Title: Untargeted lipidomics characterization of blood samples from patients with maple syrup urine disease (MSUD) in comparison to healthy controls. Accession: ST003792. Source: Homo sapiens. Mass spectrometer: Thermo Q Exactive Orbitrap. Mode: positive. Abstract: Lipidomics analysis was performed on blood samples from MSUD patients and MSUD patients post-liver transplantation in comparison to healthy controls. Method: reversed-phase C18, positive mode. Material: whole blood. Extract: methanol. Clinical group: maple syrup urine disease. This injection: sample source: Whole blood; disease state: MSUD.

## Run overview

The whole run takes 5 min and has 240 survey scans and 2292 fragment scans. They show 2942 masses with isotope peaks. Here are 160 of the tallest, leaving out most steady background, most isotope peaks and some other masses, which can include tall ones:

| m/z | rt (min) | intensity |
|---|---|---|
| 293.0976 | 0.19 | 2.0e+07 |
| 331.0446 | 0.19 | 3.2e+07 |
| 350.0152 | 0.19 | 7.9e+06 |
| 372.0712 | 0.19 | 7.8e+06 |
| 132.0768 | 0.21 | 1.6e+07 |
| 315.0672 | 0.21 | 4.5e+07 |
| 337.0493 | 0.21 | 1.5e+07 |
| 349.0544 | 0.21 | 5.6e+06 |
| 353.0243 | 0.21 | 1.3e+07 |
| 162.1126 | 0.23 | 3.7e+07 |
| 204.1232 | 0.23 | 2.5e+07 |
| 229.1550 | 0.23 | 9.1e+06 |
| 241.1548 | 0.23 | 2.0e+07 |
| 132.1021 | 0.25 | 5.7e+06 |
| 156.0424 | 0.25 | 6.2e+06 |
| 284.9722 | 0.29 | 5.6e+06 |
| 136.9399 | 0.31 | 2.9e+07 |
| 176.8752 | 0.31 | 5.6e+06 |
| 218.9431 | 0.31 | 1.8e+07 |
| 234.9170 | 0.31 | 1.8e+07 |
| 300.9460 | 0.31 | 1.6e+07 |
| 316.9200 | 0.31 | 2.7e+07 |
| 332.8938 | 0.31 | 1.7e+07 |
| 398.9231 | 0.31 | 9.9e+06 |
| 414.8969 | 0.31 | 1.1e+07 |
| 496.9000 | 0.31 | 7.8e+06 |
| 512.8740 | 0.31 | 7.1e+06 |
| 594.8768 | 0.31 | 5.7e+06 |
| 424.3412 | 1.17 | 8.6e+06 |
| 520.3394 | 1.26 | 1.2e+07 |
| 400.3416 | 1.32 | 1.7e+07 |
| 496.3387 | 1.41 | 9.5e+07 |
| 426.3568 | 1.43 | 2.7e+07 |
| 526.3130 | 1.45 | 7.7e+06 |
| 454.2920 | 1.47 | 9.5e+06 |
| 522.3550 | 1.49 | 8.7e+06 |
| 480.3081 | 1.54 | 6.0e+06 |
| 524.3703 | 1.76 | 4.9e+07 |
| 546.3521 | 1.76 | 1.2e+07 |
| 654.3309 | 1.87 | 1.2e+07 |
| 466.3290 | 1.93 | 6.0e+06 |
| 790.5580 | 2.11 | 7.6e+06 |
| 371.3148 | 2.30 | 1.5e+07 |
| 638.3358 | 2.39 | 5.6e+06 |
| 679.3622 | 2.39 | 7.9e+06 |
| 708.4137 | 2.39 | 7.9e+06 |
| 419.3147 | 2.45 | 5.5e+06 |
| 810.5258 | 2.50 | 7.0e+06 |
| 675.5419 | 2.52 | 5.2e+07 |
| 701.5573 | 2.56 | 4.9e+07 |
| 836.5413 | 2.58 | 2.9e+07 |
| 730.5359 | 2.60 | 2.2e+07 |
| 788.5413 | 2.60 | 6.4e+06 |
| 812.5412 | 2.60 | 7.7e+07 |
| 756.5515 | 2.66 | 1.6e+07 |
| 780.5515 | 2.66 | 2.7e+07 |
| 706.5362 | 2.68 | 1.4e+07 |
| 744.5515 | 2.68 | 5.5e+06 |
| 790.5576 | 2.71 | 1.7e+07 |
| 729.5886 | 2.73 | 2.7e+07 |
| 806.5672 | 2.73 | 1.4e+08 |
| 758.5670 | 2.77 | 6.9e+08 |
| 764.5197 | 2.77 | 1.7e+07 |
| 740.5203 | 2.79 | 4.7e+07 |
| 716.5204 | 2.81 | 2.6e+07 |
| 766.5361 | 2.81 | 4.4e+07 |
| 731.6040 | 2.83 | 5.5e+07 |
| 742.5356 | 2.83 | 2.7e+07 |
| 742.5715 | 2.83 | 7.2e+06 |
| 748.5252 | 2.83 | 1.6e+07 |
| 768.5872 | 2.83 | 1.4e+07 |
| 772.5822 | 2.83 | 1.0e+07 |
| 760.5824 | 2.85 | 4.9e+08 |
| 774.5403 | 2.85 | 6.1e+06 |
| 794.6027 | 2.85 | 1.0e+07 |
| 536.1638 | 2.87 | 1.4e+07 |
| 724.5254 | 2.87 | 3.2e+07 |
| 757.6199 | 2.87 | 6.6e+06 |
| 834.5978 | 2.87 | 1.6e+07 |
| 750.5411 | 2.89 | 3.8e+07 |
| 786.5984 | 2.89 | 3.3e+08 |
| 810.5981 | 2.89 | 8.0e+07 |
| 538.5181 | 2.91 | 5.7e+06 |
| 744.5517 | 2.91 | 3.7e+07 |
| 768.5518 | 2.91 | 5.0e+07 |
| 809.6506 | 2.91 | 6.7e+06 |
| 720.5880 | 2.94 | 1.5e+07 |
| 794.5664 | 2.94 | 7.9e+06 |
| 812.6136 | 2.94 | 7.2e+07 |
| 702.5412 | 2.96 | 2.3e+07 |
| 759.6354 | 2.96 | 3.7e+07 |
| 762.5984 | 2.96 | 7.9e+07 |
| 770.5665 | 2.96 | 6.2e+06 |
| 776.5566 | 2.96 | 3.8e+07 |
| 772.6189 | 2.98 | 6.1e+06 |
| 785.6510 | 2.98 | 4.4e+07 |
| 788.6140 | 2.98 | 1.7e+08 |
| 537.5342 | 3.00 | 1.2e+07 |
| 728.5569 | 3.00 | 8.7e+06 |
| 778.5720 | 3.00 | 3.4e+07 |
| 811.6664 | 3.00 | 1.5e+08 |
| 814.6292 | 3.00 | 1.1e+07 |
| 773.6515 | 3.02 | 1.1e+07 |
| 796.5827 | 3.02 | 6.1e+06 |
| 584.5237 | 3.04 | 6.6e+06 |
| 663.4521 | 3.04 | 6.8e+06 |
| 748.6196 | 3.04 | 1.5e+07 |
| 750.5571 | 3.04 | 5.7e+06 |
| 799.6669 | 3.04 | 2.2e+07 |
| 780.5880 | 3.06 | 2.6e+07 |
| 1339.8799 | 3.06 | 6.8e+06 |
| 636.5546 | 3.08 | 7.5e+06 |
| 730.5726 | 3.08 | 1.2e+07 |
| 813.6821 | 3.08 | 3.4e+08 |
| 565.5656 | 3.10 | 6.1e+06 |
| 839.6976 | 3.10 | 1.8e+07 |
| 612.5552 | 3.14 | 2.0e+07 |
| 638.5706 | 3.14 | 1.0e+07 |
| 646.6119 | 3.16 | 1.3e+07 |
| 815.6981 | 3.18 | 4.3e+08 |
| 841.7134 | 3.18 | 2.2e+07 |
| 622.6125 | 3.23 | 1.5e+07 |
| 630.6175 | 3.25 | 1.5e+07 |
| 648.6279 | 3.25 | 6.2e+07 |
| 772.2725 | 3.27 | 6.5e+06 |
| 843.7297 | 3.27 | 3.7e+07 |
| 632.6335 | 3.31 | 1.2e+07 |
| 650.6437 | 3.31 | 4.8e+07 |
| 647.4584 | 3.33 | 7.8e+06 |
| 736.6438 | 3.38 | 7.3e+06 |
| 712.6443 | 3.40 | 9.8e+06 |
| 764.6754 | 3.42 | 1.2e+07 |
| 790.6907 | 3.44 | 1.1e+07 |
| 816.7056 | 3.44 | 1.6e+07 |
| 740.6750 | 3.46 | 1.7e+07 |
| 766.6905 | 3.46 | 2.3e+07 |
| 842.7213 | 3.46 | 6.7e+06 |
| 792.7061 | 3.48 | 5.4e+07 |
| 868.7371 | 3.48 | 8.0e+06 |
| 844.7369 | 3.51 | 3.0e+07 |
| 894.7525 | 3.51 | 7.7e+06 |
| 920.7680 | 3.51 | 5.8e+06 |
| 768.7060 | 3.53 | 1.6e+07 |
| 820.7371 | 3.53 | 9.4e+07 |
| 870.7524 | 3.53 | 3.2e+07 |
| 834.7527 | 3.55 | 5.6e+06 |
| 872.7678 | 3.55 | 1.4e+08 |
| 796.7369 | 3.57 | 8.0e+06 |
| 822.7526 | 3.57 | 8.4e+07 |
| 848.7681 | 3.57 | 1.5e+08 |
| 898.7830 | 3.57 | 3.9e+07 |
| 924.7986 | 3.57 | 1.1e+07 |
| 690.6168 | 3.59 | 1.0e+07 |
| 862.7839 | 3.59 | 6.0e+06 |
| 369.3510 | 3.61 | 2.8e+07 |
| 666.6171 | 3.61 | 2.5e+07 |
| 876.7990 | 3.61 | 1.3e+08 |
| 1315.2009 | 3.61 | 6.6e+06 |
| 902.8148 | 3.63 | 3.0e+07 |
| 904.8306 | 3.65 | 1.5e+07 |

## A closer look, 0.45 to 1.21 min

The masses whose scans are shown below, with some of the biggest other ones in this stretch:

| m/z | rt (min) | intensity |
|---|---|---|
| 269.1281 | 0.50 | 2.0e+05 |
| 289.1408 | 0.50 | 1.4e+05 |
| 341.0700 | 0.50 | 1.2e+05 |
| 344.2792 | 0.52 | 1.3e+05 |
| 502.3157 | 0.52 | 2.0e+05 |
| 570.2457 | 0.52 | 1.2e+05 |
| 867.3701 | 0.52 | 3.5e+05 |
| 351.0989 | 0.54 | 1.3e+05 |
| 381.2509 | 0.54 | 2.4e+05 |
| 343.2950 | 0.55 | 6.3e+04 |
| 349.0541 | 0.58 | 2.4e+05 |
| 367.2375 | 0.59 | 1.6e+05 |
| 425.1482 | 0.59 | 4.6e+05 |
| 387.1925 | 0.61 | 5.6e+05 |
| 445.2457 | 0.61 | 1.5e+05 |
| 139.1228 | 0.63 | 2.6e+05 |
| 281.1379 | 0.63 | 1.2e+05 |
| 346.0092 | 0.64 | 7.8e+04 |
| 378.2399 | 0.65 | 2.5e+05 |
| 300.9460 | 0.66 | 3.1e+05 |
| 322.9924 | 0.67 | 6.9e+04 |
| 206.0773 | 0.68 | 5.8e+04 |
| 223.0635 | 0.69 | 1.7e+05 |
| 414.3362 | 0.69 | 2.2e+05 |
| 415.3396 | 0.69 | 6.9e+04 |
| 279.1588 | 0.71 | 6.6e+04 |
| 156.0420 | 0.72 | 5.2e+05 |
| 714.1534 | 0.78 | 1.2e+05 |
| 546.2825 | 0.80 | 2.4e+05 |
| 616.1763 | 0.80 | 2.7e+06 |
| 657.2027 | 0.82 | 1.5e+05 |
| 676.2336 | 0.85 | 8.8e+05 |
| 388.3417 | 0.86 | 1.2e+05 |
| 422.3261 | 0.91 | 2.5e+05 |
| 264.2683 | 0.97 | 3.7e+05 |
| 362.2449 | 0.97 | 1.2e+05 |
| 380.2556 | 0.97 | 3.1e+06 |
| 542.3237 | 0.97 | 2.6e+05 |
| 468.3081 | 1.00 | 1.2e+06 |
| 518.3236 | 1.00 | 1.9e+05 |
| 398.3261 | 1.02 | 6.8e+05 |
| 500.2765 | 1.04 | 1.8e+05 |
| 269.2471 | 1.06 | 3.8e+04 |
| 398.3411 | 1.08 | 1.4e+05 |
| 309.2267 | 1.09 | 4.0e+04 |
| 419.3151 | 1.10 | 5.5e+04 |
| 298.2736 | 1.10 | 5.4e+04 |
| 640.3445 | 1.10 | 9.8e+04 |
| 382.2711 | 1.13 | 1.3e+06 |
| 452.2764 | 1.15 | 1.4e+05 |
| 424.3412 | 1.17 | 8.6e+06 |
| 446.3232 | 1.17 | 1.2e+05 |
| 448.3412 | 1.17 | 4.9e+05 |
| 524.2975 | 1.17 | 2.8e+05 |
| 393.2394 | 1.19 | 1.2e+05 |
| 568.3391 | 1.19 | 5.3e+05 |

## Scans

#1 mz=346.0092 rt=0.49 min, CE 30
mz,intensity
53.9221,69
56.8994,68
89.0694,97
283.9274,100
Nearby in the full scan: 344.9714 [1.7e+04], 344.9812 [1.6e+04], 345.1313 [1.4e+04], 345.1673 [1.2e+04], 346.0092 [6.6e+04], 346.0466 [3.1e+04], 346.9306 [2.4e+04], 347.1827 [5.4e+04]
Reads as inorganic or metal-containing ion. Confidence 0.65.

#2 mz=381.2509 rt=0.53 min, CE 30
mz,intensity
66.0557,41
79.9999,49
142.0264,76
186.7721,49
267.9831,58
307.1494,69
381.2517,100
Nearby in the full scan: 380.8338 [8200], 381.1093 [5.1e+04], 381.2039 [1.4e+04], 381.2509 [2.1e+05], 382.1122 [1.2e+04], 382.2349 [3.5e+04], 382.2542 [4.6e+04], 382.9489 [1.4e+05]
Best ion formula, uncertain: C19H38KN2O3+. Another ion of the same compound would help confirm this.

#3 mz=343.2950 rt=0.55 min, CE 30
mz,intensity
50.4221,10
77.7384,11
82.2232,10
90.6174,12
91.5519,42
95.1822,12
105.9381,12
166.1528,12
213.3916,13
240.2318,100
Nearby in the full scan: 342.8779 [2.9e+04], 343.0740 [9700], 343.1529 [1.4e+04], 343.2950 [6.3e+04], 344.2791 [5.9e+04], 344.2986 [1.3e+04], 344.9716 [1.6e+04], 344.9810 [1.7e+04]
Composition C19H39N2O3+; not identified further. Some main peaks are unassigned, so the spectrum may be mixed. The spectrum may be mixed.

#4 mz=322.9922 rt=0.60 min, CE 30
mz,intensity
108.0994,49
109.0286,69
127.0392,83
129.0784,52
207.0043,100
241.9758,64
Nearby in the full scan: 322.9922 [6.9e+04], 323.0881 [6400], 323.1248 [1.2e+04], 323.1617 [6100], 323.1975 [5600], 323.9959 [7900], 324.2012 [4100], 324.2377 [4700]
Composition C6H13O11P2+; not identified further. Confidence 0.99.
Fragment ions:
127.0392 = C6H7O3+
109.0286 = C6H5O2+

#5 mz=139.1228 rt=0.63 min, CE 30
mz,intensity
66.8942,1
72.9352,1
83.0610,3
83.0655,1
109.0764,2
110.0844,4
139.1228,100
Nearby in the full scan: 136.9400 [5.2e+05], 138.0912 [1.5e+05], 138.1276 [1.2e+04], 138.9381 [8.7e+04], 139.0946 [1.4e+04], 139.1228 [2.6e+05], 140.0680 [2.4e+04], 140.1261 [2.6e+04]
Composition C8H15N2+; not identified further. Confidence 1.00.
Structure candidates, most likely first:
C4mim, CCCCn1cc[n+](C)c1 as [M]+ 0.20
5-butan-2-yl-2-methyl-1H-imidazole, CCC(C)c1cnc(C)[nH]1 as [M+H]+ 0.09
5-butan-2-yl-1-methylimidazole, CCC(C)c1cncn1C as [M+H]+ 0.05
not listed 0.66
Fragment ions:
139.1228 = C8H15N2+ (precursor)
109.0764 = C6H9N2+ (C2H6 lost)
83.0610 = C4H7N2+ (C4H8 lost)

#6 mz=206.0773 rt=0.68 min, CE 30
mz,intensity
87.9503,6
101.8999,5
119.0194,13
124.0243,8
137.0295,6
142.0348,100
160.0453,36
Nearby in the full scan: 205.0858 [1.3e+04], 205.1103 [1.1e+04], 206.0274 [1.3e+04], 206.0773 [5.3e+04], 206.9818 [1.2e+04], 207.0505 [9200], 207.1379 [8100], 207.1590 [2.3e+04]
Reads as magnesium adduct ion (MgC8H12N3O2+). Confidence 0.63.

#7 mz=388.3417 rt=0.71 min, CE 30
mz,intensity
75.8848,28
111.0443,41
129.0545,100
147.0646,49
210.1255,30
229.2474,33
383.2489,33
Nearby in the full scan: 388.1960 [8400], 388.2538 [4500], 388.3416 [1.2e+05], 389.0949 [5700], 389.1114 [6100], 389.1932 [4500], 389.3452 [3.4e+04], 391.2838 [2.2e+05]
C22H46NO4+; most likely C22H42O4 as [M+NH4]+. No structure assigned.

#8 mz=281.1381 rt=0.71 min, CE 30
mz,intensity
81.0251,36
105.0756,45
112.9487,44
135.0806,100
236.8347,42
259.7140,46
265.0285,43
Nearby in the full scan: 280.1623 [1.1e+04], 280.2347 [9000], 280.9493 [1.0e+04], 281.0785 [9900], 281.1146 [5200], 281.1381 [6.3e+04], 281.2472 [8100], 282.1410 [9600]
Best ion formula, uncertain: C15H21O5+. Some main peaks are unassigned, so the spectrum may be mixed.

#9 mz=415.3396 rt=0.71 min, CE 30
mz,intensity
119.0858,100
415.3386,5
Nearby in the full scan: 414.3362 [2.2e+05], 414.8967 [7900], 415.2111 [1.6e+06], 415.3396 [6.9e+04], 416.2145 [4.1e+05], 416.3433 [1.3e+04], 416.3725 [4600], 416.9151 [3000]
Best ion formula, uncertain: C27H44NO2+. The selected precursor is its M+1 isotope peak. Confidence 0.74. The spectrum may be mixed.

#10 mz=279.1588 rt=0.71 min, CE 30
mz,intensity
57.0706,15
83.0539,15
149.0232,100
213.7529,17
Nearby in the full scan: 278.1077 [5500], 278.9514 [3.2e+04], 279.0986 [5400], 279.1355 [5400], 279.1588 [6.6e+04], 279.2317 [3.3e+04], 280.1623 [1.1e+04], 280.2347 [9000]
[M+H]+ of C16H22O4; a weak lead is Diisobutyl phthalate, CC(C)COC(=O)c1ccccc1C(=O)OCC(C)C or something close to it. Confidence 0.52. The spectrum may be mixed.
Fragment ions:
149.0232 = C8H5O3+
57.0706 = C4H9+

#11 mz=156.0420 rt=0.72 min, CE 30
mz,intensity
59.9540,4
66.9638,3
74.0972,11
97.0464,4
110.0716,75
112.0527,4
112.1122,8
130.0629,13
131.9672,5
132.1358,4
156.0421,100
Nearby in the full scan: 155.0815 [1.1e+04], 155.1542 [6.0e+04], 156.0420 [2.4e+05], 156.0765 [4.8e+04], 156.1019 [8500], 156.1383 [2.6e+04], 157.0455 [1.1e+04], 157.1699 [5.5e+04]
No formula scored well. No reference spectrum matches.

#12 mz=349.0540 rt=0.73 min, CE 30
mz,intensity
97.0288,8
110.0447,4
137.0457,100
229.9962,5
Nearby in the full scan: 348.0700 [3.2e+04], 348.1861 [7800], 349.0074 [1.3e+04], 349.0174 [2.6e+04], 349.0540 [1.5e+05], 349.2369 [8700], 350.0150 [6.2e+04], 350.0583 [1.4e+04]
Likely Inosine-5'-monophosphate, O=c1nc[nH]c2c1ncn2C1OC(COP(=O)(O)O)C(O)C1O or a close isomer (C10H13N4O8P, [M+H]+). A better scan would help confirm this. Confidence 0.78.
Structure candidates for C10H13N4O8P [M+H]+, most likely first:
Inosine-5'-monophosphate, O=c1nc[nH]c2c1ncn2C1OC(COP(=O)(O)O)C(O)C1O 0.40
O=P(O)(O)OCC1OC(n2cnc3nc(O)ncc32)C(O)C1O 0.03
Inosine 2'-phosphate, O=c1nc[nH]c2c1ncn2C1OC(CO)C(O)C1OP(=O)(O)O 0.03
not listed 0.54
Fragment ions:
110.0447 = C2H8NO4+
97.0288 = C5H5O2+

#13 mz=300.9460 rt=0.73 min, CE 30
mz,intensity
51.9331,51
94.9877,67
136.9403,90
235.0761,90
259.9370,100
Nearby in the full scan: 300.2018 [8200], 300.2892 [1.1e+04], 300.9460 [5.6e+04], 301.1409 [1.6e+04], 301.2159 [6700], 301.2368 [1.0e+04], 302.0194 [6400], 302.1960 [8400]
Reads as inorganic or metal-containing ion. Confidence 0.65.

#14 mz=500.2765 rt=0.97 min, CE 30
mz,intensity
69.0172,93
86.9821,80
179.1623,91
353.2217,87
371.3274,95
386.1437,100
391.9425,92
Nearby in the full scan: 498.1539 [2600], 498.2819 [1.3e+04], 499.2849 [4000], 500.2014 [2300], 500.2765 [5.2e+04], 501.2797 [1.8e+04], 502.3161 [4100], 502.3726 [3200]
Best ion formula, uncertain: C28H34N7O2+. Some main peaks are unassigned, so the spectrum may be mixed.

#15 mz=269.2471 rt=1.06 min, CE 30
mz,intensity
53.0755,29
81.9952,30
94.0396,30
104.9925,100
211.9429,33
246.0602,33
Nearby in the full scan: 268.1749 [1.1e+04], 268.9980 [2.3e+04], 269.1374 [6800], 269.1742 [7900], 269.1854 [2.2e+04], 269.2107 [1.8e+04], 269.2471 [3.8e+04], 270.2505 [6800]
Best ion formula, uncertain: C17H33O2+. Some main peaks are unassigned, so the spectrum may be mixed. The spectrum may be mixed.

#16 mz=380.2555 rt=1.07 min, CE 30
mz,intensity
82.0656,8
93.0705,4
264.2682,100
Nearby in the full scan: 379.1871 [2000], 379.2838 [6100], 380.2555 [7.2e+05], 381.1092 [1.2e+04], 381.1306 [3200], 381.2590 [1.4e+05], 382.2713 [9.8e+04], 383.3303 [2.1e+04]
C18H38NO5P, seen as [M+H]+: SPBP 18:1;O2.
Fragment ions:
93.0705 = C7H9+
82.0656 = C5H8N+

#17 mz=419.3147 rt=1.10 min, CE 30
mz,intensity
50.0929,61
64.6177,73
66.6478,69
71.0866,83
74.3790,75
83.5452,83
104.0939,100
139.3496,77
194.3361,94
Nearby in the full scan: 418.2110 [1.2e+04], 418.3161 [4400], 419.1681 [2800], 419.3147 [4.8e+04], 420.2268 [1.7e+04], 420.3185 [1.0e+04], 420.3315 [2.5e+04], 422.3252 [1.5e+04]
Composition C26H43O4+; not identified further. A better scan would help confirm this. Some main peaks are unassigned, so the spectrum may be mixed.

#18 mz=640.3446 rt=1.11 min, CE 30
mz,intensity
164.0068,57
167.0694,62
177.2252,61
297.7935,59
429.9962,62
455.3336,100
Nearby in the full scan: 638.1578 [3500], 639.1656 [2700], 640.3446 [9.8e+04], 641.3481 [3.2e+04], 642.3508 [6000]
Composition C29H55NO12P+; not identified further. A better scan would help confirm this.

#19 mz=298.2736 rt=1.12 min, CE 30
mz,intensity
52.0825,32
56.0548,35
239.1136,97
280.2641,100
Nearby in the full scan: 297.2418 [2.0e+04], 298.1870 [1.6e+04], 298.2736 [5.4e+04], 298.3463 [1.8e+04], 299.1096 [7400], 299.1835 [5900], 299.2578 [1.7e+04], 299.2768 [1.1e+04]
Composition C18H36NO2+; not identified further.

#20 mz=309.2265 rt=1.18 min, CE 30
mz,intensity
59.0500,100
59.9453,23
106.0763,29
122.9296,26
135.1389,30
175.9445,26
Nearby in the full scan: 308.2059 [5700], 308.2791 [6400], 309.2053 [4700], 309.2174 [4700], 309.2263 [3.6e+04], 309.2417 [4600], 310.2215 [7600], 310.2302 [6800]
[M+H]+ of C15H32O6; best candidate, uncertain: PPG (5), CC(O)COC(C)COC(C)COC(C)COC(C)CO.

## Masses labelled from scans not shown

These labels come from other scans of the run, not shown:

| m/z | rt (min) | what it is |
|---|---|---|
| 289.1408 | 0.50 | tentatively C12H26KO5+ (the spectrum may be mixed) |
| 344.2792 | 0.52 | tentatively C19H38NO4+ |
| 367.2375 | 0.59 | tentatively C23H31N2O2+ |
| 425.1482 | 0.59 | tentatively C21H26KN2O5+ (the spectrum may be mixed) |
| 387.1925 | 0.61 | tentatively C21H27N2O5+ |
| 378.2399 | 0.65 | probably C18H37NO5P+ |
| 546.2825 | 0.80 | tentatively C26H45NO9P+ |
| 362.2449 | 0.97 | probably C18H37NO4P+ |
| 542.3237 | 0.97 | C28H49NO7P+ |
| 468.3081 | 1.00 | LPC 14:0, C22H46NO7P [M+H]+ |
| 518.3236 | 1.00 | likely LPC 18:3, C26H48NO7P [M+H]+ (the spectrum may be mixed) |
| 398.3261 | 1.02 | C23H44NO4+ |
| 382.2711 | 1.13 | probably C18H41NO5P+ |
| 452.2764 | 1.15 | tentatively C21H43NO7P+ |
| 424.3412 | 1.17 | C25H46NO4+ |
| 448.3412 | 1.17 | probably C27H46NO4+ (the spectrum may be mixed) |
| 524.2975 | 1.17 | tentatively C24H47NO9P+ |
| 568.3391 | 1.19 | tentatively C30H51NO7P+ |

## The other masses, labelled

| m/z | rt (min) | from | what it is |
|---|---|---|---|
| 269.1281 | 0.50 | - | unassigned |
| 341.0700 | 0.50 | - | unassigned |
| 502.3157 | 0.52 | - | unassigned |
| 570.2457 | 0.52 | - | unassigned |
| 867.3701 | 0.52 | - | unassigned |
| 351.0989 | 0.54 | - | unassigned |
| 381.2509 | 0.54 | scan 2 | tentatively C19H38KN2O3+ |
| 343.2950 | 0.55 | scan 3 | probably C19H39N2O3+ (the spectrum may be mixed) |
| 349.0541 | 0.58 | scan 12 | likely Inosine-5'-monophosphate or an isomer, C10H13N4O8P [M+H]+ |
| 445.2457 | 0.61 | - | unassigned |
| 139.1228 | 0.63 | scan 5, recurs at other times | C8H15N2+ (perhaps background, or a peak's tail) |
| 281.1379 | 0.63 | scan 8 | tentatively C15H21O5+ (the spectrum may be mixed) |
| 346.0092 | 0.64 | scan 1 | probably an inorganic or metal-containing ion |
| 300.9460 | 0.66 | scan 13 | probably an inorganic or metal-containing ion |
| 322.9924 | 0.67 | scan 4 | C6H13O11P2+ |
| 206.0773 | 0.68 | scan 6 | probably a magnesium adduct ion |
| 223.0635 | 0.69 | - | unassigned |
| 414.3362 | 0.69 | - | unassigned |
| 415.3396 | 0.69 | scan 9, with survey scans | probably an isotope peak of 414.3362 |
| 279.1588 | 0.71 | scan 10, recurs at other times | tentatively Diisobutyl phthalate or an isomer, C16H22O4 [M+H]+ (the spectrum may be mixed), usually a lab contaminant (perhaps background, or a peak's tail) |
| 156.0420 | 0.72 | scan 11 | unassigned |
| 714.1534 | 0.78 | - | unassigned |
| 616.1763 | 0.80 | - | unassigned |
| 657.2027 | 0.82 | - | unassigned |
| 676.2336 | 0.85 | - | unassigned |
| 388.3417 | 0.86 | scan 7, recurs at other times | probably C22H42O4 [M+NH4]+ (perhaps background, or a peak's tail) |
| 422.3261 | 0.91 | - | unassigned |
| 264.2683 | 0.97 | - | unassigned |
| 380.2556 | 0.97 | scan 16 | putatively SPBP 18:1;O2, C18H38NO5P [M+H]+ |
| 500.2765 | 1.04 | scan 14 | tentatively C28H34N7O2+ (the spectrum may be mixed) |
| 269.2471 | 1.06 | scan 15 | tentatively C17H33O2+ (the spectrum may be mixed) |
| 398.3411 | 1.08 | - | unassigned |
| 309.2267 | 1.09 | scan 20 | tentatively PPG (5), C15H32O6 [M+H]+, usually a lab contaminant |
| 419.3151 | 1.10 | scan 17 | probably C26H43O4+ (the spectrum may be mixed) |
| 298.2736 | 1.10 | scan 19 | probably C18H36NO2+ |
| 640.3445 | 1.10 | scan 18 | probably C29H55NO12P+ |
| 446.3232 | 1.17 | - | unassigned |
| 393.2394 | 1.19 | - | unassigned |